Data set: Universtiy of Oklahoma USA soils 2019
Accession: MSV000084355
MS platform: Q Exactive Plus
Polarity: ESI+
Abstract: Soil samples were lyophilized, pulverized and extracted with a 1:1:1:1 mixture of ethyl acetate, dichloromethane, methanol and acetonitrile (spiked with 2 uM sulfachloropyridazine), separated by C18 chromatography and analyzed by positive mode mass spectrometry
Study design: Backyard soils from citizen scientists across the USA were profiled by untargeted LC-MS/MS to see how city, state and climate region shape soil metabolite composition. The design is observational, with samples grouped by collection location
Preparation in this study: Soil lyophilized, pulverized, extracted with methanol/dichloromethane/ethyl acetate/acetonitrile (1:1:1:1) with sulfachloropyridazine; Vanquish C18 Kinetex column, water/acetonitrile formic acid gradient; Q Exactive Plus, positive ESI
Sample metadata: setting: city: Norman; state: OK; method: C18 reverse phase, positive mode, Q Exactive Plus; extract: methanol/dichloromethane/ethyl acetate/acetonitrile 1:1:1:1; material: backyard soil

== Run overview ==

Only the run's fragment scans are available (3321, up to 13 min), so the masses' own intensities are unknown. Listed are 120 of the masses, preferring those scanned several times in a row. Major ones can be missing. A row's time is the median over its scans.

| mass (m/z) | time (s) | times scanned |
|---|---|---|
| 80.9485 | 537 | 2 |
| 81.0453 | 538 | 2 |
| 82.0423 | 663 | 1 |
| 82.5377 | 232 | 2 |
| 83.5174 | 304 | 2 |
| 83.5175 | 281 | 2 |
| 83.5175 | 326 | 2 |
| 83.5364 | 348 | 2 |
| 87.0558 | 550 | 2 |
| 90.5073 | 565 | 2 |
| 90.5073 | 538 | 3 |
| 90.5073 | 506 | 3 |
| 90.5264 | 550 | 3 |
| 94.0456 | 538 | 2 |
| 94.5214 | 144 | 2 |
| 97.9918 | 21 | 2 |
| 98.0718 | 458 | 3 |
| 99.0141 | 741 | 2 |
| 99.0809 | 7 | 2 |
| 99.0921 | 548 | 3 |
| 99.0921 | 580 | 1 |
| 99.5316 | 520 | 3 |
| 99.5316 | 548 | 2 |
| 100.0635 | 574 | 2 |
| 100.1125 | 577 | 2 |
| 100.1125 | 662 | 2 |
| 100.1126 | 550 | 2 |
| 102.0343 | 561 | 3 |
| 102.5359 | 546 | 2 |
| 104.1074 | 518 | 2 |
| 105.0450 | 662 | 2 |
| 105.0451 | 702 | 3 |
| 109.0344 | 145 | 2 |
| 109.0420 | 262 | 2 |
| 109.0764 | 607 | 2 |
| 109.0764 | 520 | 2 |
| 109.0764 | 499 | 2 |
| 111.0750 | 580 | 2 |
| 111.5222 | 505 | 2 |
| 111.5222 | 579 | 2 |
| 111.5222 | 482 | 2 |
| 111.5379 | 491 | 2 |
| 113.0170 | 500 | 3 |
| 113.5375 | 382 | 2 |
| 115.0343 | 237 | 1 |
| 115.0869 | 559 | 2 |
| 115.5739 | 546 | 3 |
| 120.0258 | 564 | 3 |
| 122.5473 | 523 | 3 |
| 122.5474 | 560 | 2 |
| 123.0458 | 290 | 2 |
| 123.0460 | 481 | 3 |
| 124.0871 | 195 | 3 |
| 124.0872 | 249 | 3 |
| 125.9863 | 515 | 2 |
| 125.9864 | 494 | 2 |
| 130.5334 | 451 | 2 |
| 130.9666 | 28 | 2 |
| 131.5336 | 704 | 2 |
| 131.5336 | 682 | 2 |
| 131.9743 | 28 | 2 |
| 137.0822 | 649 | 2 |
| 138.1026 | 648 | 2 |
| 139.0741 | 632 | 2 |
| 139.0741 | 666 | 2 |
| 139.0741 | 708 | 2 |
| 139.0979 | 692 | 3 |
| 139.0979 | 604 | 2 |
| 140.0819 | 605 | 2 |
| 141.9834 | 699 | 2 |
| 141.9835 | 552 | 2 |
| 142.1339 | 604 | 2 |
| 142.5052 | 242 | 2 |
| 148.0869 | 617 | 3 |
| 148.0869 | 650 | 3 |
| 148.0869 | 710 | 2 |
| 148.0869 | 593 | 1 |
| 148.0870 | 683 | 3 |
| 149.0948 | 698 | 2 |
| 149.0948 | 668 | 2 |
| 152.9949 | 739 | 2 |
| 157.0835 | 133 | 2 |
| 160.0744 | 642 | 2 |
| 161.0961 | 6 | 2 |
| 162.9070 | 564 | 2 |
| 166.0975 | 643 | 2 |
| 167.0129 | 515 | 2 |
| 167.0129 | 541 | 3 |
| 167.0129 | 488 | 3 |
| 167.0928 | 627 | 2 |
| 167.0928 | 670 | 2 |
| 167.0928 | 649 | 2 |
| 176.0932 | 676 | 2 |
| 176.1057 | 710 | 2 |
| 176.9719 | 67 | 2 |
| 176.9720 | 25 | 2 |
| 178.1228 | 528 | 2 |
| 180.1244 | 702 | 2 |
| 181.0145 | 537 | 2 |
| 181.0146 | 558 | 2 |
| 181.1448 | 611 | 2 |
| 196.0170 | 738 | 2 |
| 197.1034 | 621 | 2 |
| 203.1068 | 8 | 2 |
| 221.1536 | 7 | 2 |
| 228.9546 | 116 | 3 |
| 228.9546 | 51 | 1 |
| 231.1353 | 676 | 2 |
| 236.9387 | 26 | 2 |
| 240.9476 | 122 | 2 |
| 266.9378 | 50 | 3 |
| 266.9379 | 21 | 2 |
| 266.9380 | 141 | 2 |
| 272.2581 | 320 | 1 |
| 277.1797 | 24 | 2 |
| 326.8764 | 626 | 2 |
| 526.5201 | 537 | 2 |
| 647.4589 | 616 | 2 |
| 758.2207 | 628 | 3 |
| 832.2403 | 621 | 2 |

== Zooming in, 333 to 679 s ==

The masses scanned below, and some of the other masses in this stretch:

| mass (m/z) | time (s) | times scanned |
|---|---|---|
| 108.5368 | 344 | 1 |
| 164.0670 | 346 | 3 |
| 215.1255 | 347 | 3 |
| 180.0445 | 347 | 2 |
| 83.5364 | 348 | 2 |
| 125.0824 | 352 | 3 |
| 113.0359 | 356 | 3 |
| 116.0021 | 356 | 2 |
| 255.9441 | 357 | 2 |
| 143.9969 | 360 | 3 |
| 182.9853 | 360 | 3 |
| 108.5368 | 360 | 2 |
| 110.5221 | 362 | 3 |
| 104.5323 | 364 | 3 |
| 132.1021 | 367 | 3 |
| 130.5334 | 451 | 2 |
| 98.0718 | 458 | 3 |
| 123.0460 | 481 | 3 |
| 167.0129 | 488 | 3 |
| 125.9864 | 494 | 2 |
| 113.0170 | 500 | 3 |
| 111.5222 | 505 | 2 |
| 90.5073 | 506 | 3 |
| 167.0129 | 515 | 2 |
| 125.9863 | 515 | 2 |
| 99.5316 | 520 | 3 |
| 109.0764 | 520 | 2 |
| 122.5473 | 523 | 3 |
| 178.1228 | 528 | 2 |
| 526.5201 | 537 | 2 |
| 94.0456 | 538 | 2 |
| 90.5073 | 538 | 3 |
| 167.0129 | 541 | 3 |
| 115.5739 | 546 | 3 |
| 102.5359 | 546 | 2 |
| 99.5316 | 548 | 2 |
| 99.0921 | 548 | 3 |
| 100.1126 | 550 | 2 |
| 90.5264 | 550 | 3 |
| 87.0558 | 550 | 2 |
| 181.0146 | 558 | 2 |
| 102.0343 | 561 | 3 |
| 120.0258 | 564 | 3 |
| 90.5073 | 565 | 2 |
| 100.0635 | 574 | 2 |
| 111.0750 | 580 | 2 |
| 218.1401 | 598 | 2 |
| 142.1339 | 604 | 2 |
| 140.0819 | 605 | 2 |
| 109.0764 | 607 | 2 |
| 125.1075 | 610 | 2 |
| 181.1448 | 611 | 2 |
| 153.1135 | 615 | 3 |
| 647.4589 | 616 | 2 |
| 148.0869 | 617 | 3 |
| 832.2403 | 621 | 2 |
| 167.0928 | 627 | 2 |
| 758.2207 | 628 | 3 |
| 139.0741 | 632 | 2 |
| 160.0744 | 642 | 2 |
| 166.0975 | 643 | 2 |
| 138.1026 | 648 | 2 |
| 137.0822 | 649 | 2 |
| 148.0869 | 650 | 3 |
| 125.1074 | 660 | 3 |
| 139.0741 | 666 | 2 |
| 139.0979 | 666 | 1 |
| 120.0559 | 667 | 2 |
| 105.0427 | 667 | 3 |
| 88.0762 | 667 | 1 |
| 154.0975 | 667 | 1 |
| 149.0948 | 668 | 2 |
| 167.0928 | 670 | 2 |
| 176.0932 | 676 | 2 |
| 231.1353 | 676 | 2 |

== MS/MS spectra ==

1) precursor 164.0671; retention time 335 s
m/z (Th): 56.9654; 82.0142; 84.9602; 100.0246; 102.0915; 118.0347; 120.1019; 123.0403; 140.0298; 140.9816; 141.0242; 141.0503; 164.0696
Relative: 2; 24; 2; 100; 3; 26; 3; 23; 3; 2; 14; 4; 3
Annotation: Reads as magnesium adduct ion (MgC6H10N3O+). Estimated probability 0.56.

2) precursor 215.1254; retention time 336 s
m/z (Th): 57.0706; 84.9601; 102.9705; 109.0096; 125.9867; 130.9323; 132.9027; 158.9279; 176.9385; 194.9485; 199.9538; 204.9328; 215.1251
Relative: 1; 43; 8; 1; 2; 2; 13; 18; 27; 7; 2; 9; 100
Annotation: Likely inorganic or metal-containing ion. Estimated probability 0.80.

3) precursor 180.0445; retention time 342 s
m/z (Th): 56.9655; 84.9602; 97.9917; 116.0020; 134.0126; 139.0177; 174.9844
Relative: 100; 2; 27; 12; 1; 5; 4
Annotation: Reads as calcium adduct ion (CaC6H10N3O+). Estimated probability 0.59.

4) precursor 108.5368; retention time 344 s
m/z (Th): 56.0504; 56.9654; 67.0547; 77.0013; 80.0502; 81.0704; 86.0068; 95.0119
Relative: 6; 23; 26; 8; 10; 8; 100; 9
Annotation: No annotation.

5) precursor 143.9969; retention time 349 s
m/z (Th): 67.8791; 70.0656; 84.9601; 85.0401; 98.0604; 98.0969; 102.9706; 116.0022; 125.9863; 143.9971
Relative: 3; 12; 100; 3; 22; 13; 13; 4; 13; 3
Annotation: Reads as calcium adduct ion (CaC4H5N2Na+). A better scan would help confirm this. Estimated probability 0.78.

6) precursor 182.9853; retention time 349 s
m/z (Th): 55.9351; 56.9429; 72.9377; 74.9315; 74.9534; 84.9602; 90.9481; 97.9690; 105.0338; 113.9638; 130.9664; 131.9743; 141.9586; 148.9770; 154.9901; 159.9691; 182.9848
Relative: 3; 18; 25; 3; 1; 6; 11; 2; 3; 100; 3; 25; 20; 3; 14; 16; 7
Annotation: Likely inorganic or metal-containing ion. Estimated probability 0.80.

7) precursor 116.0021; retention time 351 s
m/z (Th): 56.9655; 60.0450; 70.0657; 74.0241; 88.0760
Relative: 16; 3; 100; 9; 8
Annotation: No confident match or formula.

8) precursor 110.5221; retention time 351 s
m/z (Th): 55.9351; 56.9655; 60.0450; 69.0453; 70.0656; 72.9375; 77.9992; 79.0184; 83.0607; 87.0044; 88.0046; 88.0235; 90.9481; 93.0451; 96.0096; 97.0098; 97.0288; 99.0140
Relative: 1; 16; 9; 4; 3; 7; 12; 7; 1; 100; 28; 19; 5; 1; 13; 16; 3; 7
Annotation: Unassigned.

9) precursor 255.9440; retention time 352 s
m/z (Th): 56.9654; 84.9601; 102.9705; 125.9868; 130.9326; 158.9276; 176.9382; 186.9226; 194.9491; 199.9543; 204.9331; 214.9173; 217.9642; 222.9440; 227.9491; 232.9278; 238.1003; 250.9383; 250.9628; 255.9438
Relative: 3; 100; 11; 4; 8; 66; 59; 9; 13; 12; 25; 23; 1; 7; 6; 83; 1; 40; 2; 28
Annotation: Likely inorganic or metal-containing ion. Estimated probability 0.80.

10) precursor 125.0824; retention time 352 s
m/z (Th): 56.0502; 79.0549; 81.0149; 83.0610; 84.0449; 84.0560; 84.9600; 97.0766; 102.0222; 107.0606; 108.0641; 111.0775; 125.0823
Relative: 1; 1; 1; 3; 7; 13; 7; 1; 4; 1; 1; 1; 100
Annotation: The ion is C5H9N4+.

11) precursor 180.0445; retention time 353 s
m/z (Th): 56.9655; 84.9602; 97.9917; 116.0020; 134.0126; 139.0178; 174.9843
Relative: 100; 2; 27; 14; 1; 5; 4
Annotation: Reads as calcium adduct ion (CaC6H10N3O+). Estimated probability 0.59.

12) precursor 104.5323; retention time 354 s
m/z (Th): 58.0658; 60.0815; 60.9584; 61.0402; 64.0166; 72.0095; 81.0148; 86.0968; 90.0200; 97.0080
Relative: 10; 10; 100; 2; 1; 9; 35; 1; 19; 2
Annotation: Not annotated.

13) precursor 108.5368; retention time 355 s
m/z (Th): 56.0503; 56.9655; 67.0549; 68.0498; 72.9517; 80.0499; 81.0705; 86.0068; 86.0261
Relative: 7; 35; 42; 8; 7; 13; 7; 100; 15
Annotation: No annotation.

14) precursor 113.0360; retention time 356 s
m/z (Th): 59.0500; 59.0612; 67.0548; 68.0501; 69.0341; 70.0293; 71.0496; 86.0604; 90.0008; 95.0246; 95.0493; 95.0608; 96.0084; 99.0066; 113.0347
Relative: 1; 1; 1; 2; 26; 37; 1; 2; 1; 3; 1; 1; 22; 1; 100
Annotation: Tentatively Uracil, O=c1cc[nH]c(=O)[nH]1 (C4H4N2O2, [M+H]+). Estimated probability 0.52.
Peak assignments:
m/z 113.0347 C4H5N2O2+ precursor
m/z 96.0084 C4H2NO2+ (loss of NH3)
m/z 95.0246 C4H3N2O+ (loss of H2O)
m/z 70.0293 C3H4NO+ (loss of HNCO)
Ranked candidates for C4H4N2O2 [M+H]+:
Uracil, O=c1cc[nH]c(=O)[nH]1 0.52
none of these 0.48

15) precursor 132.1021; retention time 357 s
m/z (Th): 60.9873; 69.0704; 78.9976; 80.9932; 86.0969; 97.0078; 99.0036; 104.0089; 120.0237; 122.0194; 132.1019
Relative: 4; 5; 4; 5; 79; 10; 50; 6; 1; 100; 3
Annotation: The ion is C6H14NO2+. Much of the strong signal is not assigned to this ion.

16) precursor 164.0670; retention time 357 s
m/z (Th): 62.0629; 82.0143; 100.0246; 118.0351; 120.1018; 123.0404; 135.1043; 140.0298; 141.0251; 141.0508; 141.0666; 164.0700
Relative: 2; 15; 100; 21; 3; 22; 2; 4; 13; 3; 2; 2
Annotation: Reads as magnesium adduct ion (MgC6H10N3O+). Estimated probability 0.56.

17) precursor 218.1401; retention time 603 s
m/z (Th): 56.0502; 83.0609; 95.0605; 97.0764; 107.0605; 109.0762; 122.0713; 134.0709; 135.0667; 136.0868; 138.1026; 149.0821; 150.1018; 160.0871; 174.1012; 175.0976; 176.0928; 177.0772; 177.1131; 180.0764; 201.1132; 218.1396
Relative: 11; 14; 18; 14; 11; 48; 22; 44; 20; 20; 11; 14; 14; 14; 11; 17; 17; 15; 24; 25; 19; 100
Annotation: The ion is C11H16N5+. Estimated probability 0.93.
Peak assignments:
m/z 218.1396 C11H16N5+ precursor
m/z 201.1132 C11H13N4+ (loss of NH3)
m/z 176.0928 C8H10N5+ (loss of C3H6)
m/z 175.0976 C9H11N4+ (loss of C2H5N)
m/z 160.0871 C9H10N3+ (loss of C2H6N2)
m/z 149.0821 C7H9N4+ (loss of C4H7N)
m/z 138.1026 C7H12N3+ (loss of C4H4N2)
m/z 136.0868 C7H10N3+ (loss of C4H6N2)
m/z 135.0667 C6H7N4+ (loss of C5H9N)
m/z 134.0709 C7H8N3+ (loss of C4H8N2)
m/z 122.0713 C6H8N3+ (loss of C5H8N2)
m/z 109.0762 C6H9N2+ (loss of C5H7N3)
m/z 107.0605 C6H7N2+ (loss of C5H9N3)
m/z 97.0764 C5H9N2+ (loss of C6H7N3)
m/z 95.0605 C5H7N2+ (loss of C6H9N3)
m/z 83.0609 C4H7N2+ (loss of C7H9N3)
m/z 56.0502 C3H6N+ (loss of C8H10N4)

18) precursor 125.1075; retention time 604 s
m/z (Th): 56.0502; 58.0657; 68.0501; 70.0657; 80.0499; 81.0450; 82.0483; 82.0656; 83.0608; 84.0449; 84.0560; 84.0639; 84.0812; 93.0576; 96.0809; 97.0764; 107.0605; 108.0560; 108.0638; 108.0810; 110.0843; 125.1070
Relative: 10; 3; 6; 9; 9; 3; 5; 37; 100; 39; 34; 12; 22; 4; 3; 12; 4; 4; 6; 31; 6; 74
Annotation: The ion is C7H13N2+. Estimated probability 0.98.
Peak assignments:
m/z 125.1070 C7H13N2+ precursor
m/z 108.0810 C7H10N+ (loss of NH3)
m/z 97.0764 C5H9N2+ (loss of C2H4)
m/z 84.0812 C5H10N+ (loss of C2H3N)
m/z 83.0608 C4H7N2+ (loss of C3H6)
m/z 82.0656 C5H8N+ (loss of C2H5N)
m/z 80.0499 C5H6N+ (loss of C2H7N)
m/z 70.0657 C4H8N+ (loss of C3H5N)
m/z 68.0501 C4H6N+ (loss of C3H7N)
m/z 56.0502 C3H6N+ (loss of C4H7N)

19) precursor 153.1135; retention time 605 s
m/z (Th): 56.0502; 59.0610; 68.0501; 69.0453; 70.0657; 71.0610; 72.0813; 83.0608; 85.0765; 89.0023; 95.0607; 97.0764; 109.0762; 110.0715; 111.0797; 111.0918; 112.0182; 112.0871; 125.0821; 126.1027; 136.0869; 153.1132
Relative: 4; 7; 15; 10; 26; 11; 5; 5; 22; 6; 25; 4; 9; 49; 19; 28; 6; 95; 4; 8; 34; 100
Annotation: The ion is C7H13N4+. Estimated probability 1.00.
Peak assignments:
m/z 153.1132 C7H13N4+ precursor
m/z 136.0869 C7H10N3+ (loss of NH3)
m/z 126.1027 C6H12N3+ (loss of HCN)
m/z 112.0871 C5H10N3+ (loss of C2H3N)
m/z 111.0918 C6H11N2+ (loss of CH2N2)
m/z 110.0715 C5H8N3+ (loss of C2H5N)
m/z 109.0762 C6H9N2+ (loss of CH4N2)
m/z 97.0764 C5H9N2+ (loss of C2H4N2)
m/z 95.0607 C5H7N2+ (loss of C2H6N2)
m/z 85.0765 C4H9N2+ (loss of C3H4N2)
m/z 83.0608 C4H7N2+ (loss of C3H6N2)
m/z 72.0813 C4H10N+ (loss of C3H3N3)
m/z 71.0610 C3H7N2+ (loss of C4H6N2)
m/z 70.0657 C4H8N+ (loss of C3H5N3)
m/z 69.0453 C3H5N2+ (loss of C4H8N2)
m/z 68.0501 C4H6N+ (loss of C3H7N3)
m/z 59.0610 C2H7N2+ (loss of C5H6N2)

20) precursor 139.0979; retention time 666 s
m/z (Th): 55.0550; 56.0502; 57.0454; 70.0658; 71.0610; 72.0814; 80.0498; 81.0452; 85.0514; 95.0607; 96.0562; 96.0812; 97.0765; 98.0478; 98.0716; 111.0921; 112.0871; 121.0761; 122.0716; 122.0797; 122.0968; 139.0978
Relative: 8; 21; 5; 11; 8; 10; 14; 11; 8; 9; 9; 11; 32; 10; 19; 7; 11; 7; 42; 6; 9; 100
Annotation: The ion is C6H11N4+. Estimated probability 1.00.
Peak assignments:
m/z 139.0978 C6H11N4+ precursor
m/z 122.0716 C6H8N3+ (loss of NH3)
m/z 112.0871 C5H10N3+ (loss of HCN)
m/z 98.0716 C4H8N3+ (loss of C2H3N)
m/z 97.0765 C5H9N2+ (loss of CH2N2)
m/z 96.0562 C4H6N3+ (loss of C2H5N)
m/z 95.0607 C5H7N2+ (loss of CH4N2)
m/z 81.0452 C4H5N2+ (loss of C2H6N2)
m/z 80.0498 C5H6N+ (loss of CH5N3)
m/z 72.0814 C4H10N+ (loss of C2HN3)
m/z 71.0610 C3H7N2+ (loss of C3H4N2)
m/z 70.0658 C4H8N+ (loss of C2H3N3)
m/z 57.0454 C2H5N2+ (loss of C4H6N2)
m/z 56.0502 C3H6N+ (loss of C3H5N3)
m/z 55.0550 C4H7+ (loss of C2H4N4)

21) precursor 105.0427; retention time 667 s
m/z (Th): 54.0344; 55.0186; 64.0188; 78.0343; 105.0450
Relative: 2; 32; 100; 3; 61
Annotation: The ion is C6H5N2+. Estimated probability 0.91.
Peak assignments:
m/z 105.0450 C6H5N2+ precursor
m/z 64.0188 C4H2N+ (loss of C2H3N)

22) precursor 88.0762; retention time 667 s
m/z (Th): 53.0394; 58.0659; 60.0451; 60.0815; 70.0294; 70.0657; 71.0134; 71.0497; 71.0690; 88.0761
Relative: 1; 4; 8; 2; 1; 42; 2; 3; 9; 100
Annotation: C4H10NO+; most likely C4H9NO as [M+H]+. No structure assigned. Estimated probability 0.97.
Peak assignments:
m/z 88.0761 C4H10NO+ precursor
m/z 71.0497 C4H7O+ (loss of NH3)
m/z 70.0657 C4H8N+ (loss of H2O)
m/z 60.0451 C2H6NO+ (loss of C2H4)
m/z 58.0659 C3H8N+ (loss of CH2O)
Ranked candidates for C4H9NO [M+H]+:
2-(1-Aziridinyl)ethanol, OCCN1CC1 0.09
pyrrolidin-3-ol, OC1CCNC1 0.04
none of these 0.87

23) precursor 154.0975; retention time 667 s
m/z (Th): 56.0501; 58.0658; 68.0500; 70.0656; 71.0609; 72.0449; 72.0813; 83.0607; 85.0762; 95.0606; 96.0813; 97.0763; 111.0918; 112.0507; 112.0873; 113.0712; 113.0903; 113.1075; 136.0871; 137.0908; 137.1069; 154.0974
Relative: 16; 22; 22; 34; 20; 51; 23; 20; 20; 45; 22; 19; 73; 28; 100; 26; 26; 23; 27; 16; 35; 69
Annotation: C7H12N3O+; most likely C7H11N3O as [M+H]+. No structure assigned. Estimated probability 0.88.
Peak assignments:
m/z 154.0974 C7H12N3O+ precursor
m/z 136.0871 C7H10N3+ (loss of H2O)
m/z 113.0712 C5H9N2O+ (loss of C2H3N)
m/z 112.0873 C5H10N3+ (loss of C2H2O)
m/z 112.0507 C4H6N3O+ (loss of C3H6)
m/z 111.0918 C6H11N2+ (loss of HNCO)
m/z 97.0763 C5H9N2+ (loss of C2H3NO)
m/z 96.0813 C6H10N+ (loss of CH2N2O)
m/z 95.0606 C5H7N2+ (loss of C2H5NO)
m/z 85.0762 C4H9N2+ (loss of C3H3NO)
m/z 83.0607 C4H7N2+ (loss of C3H5NO)
m/z 72.0813 C4H10N+ (loss of C3H2N2O)
m/z 72.0449 C3H6NO+ (loss of C4H6N2)
m/z 71.0609 C3H7N2+ (loss of C4H5NO)
m/z 70.0656 C4H8N+ (loss of C3H4N2O)
m/z 68.0500 C4H6N+ (loss of C3H6N2O)
m/z 58.0658 C3H8N+ (loss of C4H4N2O)
m/z 56.0501 C3H6N+ (loss of C4H6N2O)
Ranked candidates for C7H11N3O [M+H]+:
N-Acetylhistamine, CC(=O)NCCc1c[nH]cn1 0.37
none of these 0.63

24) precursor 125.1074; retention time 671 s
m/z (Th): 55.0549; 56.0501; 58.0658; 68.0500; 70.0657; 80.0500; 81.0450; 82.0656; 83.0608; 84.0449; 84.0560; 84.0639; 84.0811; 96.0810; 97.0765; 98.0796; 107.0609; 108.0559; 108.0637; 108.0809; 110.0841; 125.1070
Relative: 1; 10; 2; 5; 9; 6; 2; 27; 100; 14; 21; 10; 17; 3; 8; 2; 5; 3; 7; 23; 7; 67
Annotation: The ion is C7H13N2+. Estimated probability 0.98.
Peak assignments:
m/z 125.1070 C7H13N2+ precursor
m/z 108.0809 C7H10N+ (loss of NH3)
m/z 97.0765 C5H9N2+ (loss of C2H4)
m/z 84.0811 C5H10N+ (loss of C2H3N)
m/z 83.0608 C4H7N2+ (loss of C3H6)
m/z 82.0656 C5H8N+ (loss of C2H5N)
m/z 80.0500 C5H6N+ (loss of C2H7N)
m/z 70.0657 C4H8N+ (loss of C3H5N)
m/z 68.0500 C4H6N+ (loss of C3H7N)
m/z 56.0501 C3H6N+ (loss of C4H7N)

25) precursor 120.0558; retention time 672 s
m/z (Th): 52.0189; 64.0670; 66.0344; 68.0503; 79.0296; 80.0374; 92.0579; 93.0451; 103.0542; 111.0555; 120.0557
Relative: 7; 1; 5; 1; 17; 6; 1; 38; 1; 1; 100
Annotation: The ion is C6H6N3+. Estimated probability 1.00.
Peak assignments:
m/z 120.0557 C6H6N3+ precursor
m/z 93.0451 C5H5N2+ (loss of HCN)
m/z 80.0374 C4H4N2+•
m/z 79.0296 C4H3N2+ (loss of C2H3N)
m/z 66.0344 C4H4N+ (loss of C2H2N2)
m/z 52.0189 C3H2N+ (loss of C3H4N2)

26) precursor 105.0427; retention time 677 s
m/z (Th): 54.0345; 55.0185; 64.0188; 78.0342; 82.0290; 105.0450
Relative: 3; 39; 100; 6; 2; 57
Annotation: The ion is C6H5N2+. Estimated probability 0.91.
Peak assignments:
m/z 105.0450 C6H5N2+ precursor
m/z 78.0342 C5H4N+ (loss of HCN)
m/z 64.0188 C4H2N+ (loss of C2H3N)

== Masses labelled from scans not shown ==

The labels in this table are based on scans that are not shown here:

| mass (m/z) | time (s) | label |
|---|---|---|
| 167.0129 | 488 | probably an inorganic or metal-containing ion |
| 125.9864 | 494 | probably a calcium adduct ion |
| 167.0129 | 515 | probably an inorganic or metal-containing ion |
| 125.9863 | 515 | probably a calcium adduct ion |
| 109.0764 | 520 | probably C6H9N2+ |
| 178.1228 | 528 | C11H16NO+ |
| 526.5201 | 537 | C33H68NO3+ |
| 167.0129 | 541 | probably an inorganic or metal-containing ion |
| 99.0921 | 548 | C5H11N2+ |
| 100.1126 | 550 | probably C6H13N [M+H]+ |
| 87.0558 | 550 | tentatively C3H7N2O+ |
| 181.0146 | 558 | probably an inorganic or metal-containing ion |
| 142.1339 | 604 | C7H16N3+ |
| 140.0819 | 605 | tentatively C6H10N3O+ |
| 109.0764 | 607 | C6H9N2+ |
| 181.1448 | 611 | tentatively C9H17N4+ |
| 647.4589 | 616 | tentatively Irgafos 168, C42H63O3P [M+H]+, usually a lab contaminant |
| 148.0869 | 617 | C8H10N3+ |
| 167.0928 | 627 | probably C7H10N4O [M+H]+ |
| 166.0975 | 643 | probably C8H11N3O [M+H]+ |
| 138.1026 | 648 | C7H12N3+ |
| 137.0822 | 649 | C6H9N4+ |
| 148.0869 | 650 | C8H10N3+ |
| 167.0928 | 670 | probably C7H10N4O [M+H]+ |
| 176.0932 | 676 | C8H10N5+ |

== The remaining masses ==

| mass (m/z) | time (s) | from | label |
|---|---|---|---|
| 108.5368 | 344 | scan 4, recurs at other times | unlabelled (perhaps background, or a peak's tail) |
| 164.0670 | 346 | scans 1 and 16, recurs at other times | probably a magnesium adduct ion (perhaps background, or a peak's tail) |
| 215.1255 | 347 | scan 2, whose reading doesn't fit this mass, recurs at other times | unlabelled (perhaps background, or a peak's tail) |
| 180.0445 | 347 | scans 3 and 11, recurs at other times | probably a calcium adduct ion (perhaps background, or a peak's tail) |
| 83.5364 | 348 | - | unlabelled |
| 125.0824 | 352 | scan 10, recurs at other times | probably C5H9N4+ (perhaps background, or a peak's tail) |
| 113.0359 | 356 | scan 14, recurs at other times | tentatively Uracil, C4H4N2O2 [M+H]+ (perhaps background, or a peak's tail) |
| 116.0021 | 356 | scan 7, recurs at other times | unlabelled (perhaps background, or a peak's tail) |
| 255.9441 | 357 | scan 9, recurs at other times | probably an inorganic or metal-containing ion (perhaps background, or a peak's tail) |
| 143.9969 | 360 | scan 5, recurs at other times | probably a calcium adduct ion (perhaps background, or a peak's tail) |
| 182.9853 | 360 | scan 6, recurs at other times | probably an inorganic or metal-containing ion (perhaps background, or a peak's tail) |
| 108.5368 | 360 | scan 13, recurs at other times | unlabelled (perhaps background, or a peak's tail) |
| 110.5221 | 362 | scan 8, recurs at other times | unlabelled (perhaps background, or a peak's tail) |
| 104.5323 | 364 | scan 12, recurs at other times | unlabelled (perhaps background, or a peak's tail) |
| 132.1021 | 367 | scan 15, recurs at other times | probably C6H14NO2+ (the spectrum may be mixed) (perhaps background, or a peak's tail) |
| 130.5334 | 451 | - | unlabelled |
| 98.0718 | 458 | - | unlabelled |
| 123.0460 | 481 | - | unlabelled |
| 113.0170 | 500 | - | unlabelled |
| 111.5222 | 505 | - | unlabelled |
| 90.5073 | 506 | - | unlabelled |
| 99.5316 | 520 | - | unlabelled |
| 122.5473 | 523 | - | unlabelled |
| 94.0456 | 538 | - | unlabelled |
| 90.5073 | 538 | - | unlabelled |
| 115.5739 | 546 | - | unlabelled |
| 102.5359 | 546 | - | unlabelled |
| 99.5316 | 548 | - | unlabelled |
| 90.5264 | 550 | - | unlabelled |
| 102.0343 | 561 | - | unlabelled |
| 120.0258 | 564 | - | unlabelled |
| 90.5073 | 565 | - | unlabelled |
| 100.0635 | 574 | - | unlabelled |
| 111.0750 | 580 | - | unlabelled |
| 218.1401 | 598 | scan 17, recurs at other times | C11H16N5+ (perhaps background, or a peak's tail) |
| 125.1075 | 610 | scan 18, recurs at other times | C7H13N2+ (perhaps background, or a peak's tail) |
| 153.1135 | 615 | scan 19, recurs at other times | C7H13N4+ (perhaps background, or a peak's tail) |
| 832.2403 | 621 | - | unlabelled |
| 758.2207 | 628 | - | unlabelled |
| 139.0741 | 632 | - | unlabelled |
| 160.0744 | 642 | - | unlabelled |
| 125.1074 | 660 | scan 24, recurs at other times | C7H13N2+ (perhaps background, or a peak's tail) |
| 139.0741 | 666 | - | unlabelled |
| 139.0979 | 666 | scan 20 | C6H11N4+ |
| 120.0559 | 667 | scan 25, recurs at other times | C6H6N3+ (perhaps background, or a peak's tail) |
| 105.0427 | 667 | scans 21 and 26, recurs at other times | C6H5N2+ (perhaps background, or a peak's tail) |
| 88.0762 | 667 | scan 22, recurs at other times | probably C4H9NO [M+H]+ (perhaps background, or a peak's tail) |
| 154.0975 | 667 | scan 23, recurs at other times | probably C7H11N3O [M+H]+ (perhaps background, or a peak's tail) |
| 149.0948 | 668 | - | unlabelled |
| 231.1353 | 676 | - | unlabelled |